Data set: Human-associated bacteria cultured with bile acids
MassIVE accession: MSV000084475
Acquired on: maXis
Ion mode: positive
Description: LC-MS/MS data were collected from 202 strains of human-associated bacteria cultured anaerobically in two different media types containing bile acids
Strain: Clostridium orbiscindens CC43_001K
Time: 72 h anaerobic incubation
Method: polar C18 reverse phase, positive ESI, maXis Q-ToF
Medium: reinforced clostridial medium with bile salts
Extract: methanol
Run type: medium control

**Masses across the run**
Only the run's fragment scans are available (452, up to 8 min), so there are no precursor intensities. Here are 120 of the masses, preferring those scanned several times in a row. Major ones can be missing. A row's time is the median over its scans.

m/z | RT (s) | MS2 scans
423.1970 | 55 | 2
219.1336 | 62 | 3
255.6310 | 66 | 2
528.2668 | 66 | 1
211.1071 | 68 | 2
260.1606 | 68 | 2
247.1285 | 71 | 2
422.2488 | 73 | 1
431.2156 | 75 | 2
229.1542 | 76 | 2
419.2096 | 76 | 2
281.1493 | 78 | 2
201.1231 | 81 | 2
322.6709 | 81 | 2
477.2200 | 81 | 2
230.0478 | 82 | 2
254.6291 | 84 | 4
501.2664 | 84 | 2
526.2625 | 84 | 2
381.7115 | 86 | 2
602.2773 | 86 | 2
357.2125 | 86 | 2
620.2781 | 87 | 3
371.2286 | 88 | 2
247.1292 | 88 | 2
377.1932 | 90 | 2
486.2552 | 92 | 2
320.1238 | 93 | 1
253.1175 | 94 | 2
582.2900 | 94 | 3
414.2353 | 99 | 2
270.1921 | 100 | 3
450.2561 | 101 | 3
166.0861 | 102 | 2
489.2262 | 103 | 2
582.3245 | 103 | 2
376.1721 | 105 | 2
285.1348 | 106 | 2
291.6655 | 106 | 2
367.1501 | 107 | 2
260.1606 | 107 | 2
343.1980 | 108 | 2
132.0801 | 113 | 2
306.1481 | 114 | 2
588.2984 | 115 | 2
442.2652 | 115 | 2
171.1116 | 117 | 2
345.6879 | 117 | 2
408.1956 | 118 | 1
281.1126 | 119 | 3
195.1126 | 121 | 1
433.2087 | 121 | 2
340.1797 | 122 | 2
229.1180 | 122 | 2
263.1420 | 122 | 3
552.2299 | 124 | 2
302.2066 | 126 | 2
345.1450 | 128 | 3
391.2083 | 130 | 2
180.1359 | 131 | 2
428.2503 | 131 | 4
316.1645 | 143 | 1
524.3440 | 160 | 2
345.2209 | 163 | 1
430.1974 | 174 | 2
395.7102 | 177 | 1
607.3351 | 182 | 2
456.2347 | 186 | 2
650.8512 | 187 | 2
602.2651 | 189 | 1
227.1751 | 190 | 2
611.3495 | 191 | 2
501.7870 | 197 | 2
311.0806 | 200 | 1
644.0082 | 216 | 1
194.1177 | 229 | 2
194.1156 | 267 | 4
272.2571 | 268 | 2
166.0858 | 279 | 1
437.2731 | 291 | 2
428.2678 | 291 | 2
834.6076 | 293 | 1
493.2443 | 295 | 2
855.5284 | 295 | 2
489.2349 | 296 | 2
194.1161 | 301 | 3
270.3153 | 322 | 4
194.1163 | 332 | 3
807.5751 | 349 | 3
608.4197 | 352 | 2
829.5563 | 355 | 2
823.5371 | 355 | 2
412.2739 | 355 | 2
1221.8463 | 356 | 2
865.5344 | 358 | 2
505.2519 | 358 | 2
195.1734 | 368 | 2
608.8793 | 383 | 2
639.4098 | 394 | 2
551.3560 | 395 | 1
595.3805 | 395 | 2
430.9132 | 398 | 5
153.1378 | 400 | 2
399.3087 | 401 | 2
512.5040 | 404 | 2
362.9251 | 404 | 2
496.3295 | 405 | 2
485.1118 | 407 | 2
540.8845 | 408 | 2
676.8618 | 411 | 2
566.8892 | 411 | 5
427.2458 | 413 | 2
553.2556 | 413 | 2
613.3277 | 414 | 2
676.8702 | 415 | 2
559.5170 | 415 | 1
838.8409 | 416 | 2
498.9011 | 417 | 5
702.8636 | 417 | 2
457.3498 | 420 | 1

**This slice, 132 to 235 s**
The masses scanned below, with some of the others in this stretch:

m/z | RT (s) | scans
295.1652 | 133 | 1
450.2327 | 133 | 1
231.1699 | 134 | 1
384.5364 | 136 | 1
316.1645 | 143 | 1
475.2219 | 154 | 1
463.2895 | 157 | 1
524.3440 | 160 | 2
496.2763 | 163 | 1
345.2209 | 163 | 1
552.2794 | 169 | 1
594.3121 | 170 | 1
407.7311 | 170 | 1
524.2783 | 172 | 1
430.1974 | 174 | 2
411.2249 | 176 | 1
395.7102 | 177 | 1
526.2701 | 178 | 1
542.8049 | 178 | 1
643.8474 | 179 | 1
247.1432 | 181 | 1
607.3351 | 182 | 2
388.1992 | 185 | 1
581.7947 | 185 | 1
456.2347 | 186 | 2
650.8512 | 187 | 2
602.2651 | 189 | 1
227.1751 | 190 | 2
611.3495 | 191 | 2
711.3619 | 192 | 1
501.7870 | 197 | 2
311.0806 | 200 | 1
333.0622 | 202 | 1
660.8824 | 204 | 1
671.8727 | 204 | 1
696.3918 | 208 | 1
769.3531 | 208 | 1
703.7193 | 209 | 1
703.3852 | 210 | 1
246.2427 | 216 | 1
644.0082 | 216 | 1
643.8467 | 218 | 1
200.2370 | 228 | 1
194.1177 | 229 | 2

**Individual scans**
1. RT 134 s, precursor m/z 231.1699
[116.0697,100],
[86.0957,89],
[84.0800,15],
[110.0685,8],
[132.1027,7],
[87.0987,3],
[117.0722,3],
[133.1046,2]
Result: C11H23N2O3+; most likely C11H22N2O3 as [M+H]+. No structure assigned. (p = 0.95). Class: Carboxylic acids and derivatives.
Peak assignments: 132.1027: C6H14NO2+; 116.0697: C5H10NO2+; 86.0957: C5H12N+; 84.0800: C5H10N+

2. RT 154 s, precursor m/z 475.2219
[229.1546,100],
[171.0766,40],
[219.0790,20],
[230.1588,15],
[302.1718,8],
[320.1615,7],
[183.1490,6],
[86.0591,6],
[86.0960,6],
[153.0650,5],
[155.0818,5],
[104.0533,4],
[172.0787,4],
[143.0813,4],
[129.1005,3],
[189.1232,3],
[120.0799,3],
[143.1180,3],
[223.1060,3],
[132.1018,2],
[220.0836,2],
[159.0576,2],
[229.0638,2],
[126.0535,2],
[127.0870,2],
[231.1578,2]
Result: C20H35N4O7S+; most likely C20H34N4O7S as [M+H]+. No structure assigned. (p = 0.97).
Peak assignments: 320.1615: C16H22N3O4+; 302.1718: C13H24N3O5+; 229.1546: C11H21N2O3+; 183.1490: C10H19N2O+; 171.0766: C7H11N2O3+; 155.0818: C7H11N2O2+; 153.0650: C7H9N2O2+; 86.0960: C5H12N+
Possible structures for C20H34N4O7S [M+H]+ (probability): 12% CCC(C)C(NC(=O)C1CCCN1C(=O)C(CCSC)NC(=O)C(N)CC(=O)O)C(=O)O (in silico); 4% CSCCC(NC(=O)C(N)CC(=O)O)C(=O)N1CCCC1C(=O)NC(CC(C)C)C(=O)O (in silico); 84% other

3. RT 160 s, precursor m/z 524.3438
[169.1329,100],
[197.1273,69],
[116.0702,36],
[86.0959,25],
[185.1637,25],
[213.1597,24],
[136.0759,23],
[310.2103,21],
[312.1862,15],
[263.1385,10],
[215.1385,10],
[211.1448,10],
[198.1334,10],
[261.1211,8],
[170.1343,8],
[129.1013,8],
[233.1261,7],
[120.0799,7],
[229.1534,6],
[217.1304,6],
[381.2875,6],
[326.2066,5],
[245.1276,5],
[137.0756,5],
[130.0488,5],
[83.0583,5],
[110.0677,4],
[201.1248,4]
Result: C26H46N5O6+; most likely C26H45N5O6 as [M+H]+. No structure assigned. (p = 0.95). Class: Polypeptides.
Peak assignments: 326.2066: C16H28N3O4+; 312.1862: C10H26N5O6+; 263.1385: C14H19N2O3+; 245.1276: C14H17N2O2+; 217.1304: C8H17N4O3+; 215.1385: C10H19N2O3+; 213.1597: C11H21N2O2+; 211.1448: C11H19N2O2+; 169.1329: C9H17N2O+; 136.0759: C8H10NO+; 120.0799: C8H10N+; 116.0702: C5H10NO2+; 86.0959: C5H12N+
Possible structures for C26H45N5O6 [M+H]+ (probability): 45% CC(C)CC(NC(=O)C(N)C(C)C)C(=O)N1CCCC1C(=O)NC(C(=O)N1CCCC1C(=O)O)C(C)C; 5% CCC(C)C(NC(=O)C(N)C(C)C)C(=O)N1CCCC1C(=O)NC(C(=O)N1CCCC1C(=O)O)C(C)C (in silico); 50% other

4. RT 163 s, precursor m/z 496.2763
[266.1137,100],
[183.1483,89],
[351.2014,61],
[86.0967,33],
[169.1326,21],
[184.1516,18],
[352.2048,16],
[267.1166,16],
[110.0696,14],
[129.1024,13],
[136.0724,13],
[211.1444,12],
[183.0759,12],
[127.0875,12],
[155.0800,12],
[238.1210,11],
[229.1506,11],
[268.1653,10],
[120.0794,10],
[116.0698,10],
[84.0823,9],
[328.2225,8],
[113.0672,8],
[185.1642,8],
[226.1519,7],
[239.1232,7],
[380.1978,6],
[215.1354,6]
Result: C23H38N5O7+; most likely C23H37N5O7 as [M+H]+. No structure assigned. (p = 0.91). Class: Polypeptides.
Peak assignments: 380.1978: C22H26N3O3+; 351.2014: C17H27N4O4+; 328.2225: C16H30N3O4+; 268.1653: C13H22N3O3+; 266.1137: C12H16N3O4+; 239.1232: C8H19N2O6+; 226.1519: C6H20N5O4+; 211.1444: C11H19N2O2+; 185.1642: C10H21N2O+; 183.1483: C10H19N2O+; 183.0759: C8H11N2O3+; 169.1326: C9H17N2O+; 155.0800: C5H9N5O+•; 136.0724: C3H10N3O3+; 129.1024: C6H13N2O+; 127.0875: C6H11N2O+; 116.0698: C5H10NO2+; 86.0967: C5H12N+
Possible structures for C23H37N5O7 [M+H]+ (probability): 15% CCC(C)C(NC(=O)C1CCCN1C(=O)CNC(=O)C1CCC(=O)N1)C(=O)NC(C(=O)O)C(C)C (in silico); 4% CC(C)CC(NC(=O)C1CCCN1C(=O)CNC(=O)C1CCC(=O)N1)C(=O)NC(C(=O)O)C(C)C (in silico); 81% other

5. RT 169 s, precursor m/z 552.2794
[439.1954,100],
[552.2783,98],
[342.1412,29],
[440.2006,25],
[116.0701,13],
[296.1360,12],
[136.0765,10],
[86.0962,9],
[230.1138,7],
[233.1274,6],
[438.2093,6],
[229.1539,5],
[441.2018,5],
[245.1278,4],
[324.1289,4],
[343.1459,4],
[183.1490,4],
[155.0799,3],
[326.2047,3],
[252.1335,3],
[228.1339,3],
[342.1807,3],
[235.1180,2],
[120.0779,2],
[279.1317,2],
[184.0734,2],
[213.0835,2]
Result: C27H39N5NaO6+; most likely C27H39N5O6 as [M+Na]+. No structure assigned. (p = 0.96). Class: Polypeptides.
Peak assignments: 552.2783: precursor; 438.2093: C21H29N5NaO4+; 245.1278: C14H17N2O2+; 229.1539: C11H21N2O3+; 136.0765: C8H10NO+; 116.0701: C5H10NO2+; 86.0962: C5H12N+
Possible structures for C27H39N5O6 [M+Na]+ (probability): 48% CCC(C)C(NC(=O)C1CCCN1C(=O)C(Cc1ccccc1)NC(=O)C1CCCN1C(=O)CN)C(=O)O; 11% CC(C)CC(NC(=O)C1CCCN1C(=O)C(Cc1ccccc1)NC(=O)C1CCCN1C(=O)CN)C(=O)O; 41% other

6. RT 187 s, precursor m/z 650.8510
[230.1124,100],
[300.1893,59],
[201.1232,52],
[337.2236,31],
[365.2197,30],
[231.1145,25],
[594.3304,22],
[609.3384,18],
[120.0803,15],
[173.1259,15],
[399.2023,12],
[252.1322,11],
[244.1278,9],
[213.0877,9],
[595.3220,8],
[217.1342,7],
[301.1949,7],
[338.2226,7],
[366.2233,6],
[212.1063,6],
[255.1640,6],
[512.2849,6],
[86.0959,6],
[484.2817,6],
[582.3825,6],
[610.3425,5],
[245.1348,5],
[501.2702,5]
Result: Small ions: 120.0803 C8H10N+, 86.0959 C5H12N+. Commonly read as 120.0803 (phenylalanine immonium), though other structures fit.

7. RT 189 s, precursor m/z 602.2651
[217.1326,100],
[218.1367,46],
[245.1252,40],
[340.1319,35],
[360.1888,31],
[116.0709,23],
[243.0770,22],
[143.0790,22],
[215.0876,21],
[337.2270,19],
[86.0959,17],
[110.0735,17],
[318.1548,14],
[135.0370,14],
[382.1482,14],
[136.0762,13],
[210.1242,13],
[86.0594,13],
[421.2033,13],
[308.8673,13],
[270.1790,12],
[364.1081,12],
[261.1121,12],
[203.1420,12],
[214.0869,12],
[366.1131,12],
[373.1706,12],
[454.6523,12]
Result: C29H40N5O7S+; most likely C29H39N5O7S as [M+H]+. No structure assigned. This scan alone may not settle the call. (p = 0.88).
Peak assignments: 382.1482: C22H24NO3S+; 364.1081: C15H18N5O4S+; 360.1888: C14H26N5O6+; 340.1319: C15H22N3O4S+; 245.1252: C9H17N4O4+; 217.1326: C13H17N2O+; 214.0869: C13H12NO2+; 210.1242: C10H16N3O2+; 136.0762: C8H10NO+; 116.0709: C5H10NO2+; 86.0959: C5H12N+; 86.0594: C4H8NO+
Possible structures for C29H39N5O7S [M+H]+ (probability): 18% CSCCC(NC(=O)C1CCC(=O)N1)C(=O)N1CCCC1C(=O)NC(Cc1ccccc1)C(=O)N1CCCC1C(=O)O (in silico); 82% other

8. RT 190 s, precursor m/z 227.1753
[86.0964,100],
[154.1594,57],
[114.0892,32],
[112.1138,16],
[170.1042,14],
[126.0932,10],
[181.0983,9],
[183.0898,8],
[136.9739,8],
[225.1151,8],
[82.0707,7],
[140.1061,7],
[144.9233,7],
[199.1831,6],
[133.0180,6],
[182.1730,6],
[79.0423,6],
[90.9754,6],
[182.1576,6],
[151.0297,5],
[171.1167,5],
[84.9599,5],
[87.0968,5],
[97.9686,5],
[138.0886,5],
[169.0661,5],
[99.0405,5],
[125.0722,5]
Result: C12H23N2O2+; most likely C12H22N2O2 as [M+H]+. No structure assigned. (p = 0.77). Class: Carboxylic acids and derivatives.
Peak assignments: 154.1594: C10H20N+; 140.1061: C8H14NO+; 86.0964: C5H12N+
Possible structures (probability): 10% Leucylleucine, CC(C)CC(N)C(=O)NC(CC(C)C)C(=O)O as [M+H-H2O]+; 8% Cyclo(L-leucyl-leucyl), CC(C)CC1NC(=O)C(CC(C)C)NC1=O as [M+H]+; 6% Cyclo-(Leu-Ile), CCC(C)C1N=C(O)C(CC(C)C)N=C1O as [M+H]+; 76% other

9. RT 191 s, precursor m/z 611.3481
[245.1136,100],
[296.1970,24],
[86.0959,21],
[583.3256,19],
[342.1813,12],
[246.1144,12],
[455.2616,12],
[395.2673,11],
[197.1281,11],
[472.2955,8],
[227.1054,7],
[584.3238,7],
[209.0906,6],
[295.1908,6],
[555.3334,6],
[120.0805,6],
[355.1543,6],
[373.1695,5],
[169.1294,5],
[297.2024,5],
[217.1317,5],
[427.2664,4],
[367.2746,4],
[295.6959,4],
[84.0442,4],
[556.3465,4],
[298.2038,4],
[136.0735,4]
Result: Small ions: 120.0805 C8H10N+, 86.0959 C5H12N+. Commonly read as 86.0959 (leucine or isoleucine immonium), though other structures fit.

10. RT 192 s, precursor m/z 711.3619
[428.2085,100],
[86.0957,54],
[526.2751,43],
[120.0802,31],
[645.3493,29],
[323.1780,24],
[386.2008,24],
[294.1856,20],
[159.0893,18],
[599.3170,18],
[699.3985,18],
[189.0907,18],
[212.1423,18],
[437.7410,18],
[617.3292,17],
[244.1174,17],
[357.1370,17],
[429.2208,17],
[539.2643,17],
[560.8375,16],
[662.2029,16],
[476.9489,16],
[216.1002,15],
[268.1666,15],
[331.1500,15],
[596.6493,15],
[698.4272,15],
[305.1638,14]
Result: Small ions: 120.0802 C8H10N+, 86.0957 C5H12N+. Commonly read as 120.0802 (phenylalanine immonium), 86.0957 (leucine or isoleucine immonium), though other structures fit.

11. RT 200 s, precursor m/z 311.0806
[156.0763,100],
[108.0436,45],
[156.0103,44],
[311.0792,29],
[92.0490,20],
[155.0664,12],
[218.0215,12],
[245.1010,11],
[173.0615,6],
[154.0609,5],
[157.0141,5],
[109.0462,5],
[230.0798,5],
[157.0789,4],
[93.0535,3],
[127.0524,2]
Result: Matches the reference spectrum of Sulfadimethoxine. Formula C12H14N4O4S, ion [M+H]+, structure COc1cc(NS(=O)(=O)c2ccc(N)cc2)nc(OC)n1. The spectrum does not separate it from Sulfadoxine (COc1ncnc(NS(=O)(=O)c2ccc(N)cc2)c1OC).
Peak assignments: 311.0792: precursor; 156.0763: C6H10N3O2+; 156.0103: C4H4N4OS+•; 154.0609: C6H8N3O2+; 108.0436: C6H6NO+; 92.0490: C6H6N+

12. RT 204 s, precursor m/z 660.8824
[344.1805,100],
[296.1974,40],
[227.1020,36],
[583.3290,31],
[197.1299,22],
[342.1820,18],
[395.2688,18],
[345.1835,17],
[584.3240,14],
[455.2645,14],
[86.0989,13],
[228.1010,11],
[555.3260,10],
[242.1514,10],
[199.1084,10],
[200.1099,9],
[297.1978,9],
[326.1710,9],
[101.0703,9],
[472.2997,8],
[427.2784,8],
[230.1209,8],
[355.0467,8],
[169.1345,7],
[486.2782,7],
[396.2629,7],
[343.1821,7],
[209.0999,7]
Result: Small ions: 169.1345 C9H17N2O+, 101.0703 C4H9N2O+.

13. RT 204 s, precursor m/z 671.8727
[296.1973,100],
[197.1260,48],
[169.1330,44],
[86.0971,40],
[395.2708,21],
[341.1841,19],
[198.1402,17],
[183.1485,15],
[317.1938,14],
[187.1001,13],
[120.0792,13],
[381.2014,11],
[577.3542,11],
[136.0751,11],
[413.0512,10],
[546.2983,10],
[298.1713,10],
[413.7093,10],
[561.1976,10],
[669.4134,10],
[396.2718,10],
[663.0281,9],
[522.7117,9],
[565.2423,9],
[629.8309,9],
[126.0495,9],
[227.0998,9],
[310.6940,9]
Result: Small ions: 86.0971 C5H12N+. Commonly read as 86.0971 (leucine or isoleucine immonium), though other structures fit.

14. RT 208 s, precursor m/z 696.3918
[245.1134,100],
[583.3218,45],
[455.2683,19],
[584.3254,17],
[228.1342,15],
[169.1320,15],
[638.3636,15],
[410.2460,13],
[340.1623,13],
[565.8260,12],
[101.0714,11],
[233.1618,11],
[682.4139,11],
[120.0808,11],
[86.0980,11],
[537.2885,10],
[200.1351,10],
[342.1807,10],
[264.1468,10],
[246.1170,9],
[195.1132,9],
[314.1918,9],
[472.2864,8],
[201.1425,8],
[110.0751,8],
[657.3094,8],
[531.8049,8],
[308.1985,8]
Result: Small ions: 120.0808 C8H10N+, 101.0714 C4H9N2O+.

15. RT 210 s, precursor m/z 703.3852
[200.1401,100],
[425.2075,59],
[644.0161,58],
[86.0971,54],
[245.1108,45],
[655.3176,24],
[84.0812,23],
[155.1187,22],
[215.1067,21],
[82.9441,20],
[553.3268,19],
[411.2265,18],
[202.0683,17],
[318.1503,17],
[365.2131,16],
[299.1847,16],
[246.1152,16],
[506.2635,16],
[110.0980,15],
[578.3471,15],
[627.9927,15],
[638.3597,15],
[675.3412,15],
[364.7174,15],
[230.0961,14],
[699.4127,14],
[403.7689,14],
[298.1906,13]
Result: Small ions: 155.1187 C8H15N2O+, 86.0971 C5H12N+, 84.0812 C5H10N+. Commonly read as 86.0971 (leucine or isoleucine immonium), 84.0812 (lysine or pipecolate immonium), though other structures fit.

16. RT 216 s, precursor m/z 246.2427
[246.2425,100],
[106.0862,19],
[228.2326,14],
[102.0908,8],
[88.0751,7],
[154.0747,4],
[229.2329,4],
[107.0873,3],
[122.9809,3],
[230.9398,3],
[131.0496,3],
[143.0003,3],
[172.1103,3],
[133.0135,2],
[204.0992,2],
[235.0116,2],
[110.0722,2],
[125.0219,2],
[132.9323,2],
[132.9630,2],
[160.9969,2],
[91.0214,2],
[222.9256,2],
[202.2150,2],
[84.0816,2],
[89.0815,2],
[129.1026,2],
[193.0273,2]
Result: Ion formula C14H32NO2+; adduct and structure open. (p = 0.98).
Peak assignments: 246.2425: precursor; 228.2326: C14H30NO+; 106.0862: C4H12NO2+; 102.0908: C5H12NO+; 88.0751: C4H10NO+; 84.0816: C5H10N+

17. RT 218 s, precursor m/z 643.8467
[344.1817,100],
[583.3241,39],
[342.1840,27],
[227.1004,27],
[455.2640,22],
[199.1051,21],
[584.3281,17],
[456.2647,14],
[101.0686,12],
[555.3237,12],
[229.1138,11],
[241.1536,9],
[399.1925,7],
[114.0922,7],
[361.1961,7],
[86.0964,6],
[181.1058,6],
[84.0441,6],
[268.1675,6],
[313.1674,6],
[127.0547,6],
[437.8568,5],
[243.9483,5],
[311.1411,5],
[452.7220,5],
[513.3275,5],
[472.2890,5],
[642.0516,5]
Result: Small ions: 127.0547 C10H7+, 114.0922 C6H12NO+, 86.0964 C5H12N+, 84.0441 C4H6NO+.

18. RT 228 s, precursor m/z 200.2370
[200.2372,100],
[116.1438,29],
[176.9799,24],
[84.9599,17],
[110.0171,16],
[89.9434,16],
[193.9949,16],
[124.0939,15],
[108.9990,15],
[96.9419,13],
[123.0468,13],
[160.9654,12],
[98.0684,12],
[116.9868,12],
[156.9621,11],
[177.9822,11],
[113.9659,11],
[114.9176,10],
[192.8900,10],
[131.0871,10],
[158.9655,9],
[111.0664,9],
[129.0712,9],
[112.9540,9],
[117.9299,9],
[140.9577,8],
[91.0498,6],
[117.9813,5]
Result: Ion formula probably C13H30N+. Some main peaks are unassigned, so the spectrum may be mixed.

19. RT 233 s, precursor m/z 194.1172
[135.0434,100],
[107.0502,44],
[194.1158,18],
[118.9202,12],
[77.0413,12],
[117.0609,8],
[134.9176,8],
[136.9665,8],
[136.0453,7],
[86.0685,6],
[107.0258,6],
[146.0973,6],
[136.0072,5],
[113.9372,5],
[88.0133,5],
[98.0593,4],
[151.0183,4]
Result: Ion formula C11H16NO2+; adduct and structure open. This scan alone may not settle the call. (p = 0.98).
Peak assignments: 194.1158: precursor; 146.0973: C10H12N+; 135.0434: C8H7O2+; 98.0593: C5H8NO+
Possible structures (probability): 13% (4-carboxyphenyl)methyl-trimethylazanium, C[N+](C)(C)Cc1ccc(C(=O)O)cc1 as [M]+; 3% 2-phenyl-2-(trimethylazaniumyl)acetate, C[N+](C)(C)C(C(=O)[O-])c1ccccc1 as [M+H]+; 3% C[N+](C)(C)CC(=O)c1ccc(O)cc1 as [M]+ (in silico); 81% other

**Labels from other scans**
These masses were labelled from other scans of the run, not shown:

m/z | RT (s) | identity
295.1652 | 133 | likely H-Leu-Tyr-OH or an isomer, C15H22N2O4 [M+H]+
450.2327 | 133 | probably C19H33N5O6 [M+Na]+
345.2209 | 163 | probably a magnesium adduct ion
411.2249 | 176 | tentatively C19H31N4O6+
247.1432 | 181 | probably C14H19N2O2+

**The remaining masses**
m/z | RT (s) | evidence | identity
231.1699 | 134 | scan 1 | probably C11H22N2O3 [M+H]+
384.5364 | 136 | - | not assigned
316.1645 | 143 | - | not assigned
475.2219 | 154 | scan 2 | probably C20H34N4O7S [M+H]+
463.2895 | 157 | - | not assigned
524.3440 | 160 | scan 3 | probably C26H45N5O6 [M+H]+
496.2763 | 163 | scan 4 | probably C23H37N5O7 [M+H]+
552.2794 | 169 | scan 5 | probably C27H39N5O6 [M+Na]+
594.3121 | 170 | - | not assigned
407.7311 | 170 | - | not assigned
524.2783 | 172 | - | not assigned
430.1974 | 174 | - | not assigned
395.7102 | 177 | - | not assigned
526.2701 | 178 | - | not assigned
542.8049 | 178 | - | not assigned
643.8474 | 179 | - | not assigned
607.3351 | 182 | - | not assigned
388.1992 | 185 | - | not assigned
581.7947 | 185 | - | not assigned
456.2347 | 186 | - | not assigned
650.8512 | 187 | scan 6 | not assigned
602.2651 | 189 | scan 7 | probably C29H39N5O7S [M+H]+
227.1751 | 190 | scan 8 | probably C12H22N2O2 [M+H]+
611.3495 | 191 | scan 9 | not assigned
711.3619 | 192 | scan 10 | not assigned
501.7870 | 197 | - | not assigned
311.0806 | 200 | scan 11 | putatively Sulfadimethoxine or an isomer, C12H14N4O4S [M+H]+, often an added standard
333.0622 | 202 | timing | probably [M+Na]+ of the molecule that gives 311.0806 (putatively Sulfadimethoxine or an isomer), often an added standard
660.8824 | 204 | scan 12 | not assigned
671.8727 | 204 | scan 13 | not assigned
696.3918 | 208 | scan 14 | not assigned
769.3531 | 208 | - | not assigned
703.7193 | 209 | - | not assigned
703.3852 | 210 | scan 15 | not assigned
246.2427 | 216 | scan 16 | C14H32NO2+
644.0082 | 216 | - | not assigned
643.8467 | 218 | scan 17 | not assigned
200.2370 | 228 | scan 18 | tentatively C13H30N+ (the spectrum may be mixed)
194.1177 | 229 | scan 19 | probably C11H16NO2+

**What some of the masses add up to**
- At 200 s, 2 masses probably come from one molecule, putatively Sulfadimethoxine or an isomer (C12H14N4O4S), often an added standard: 311.0806 [M+H]+ and 333.0622 [M+Na]+.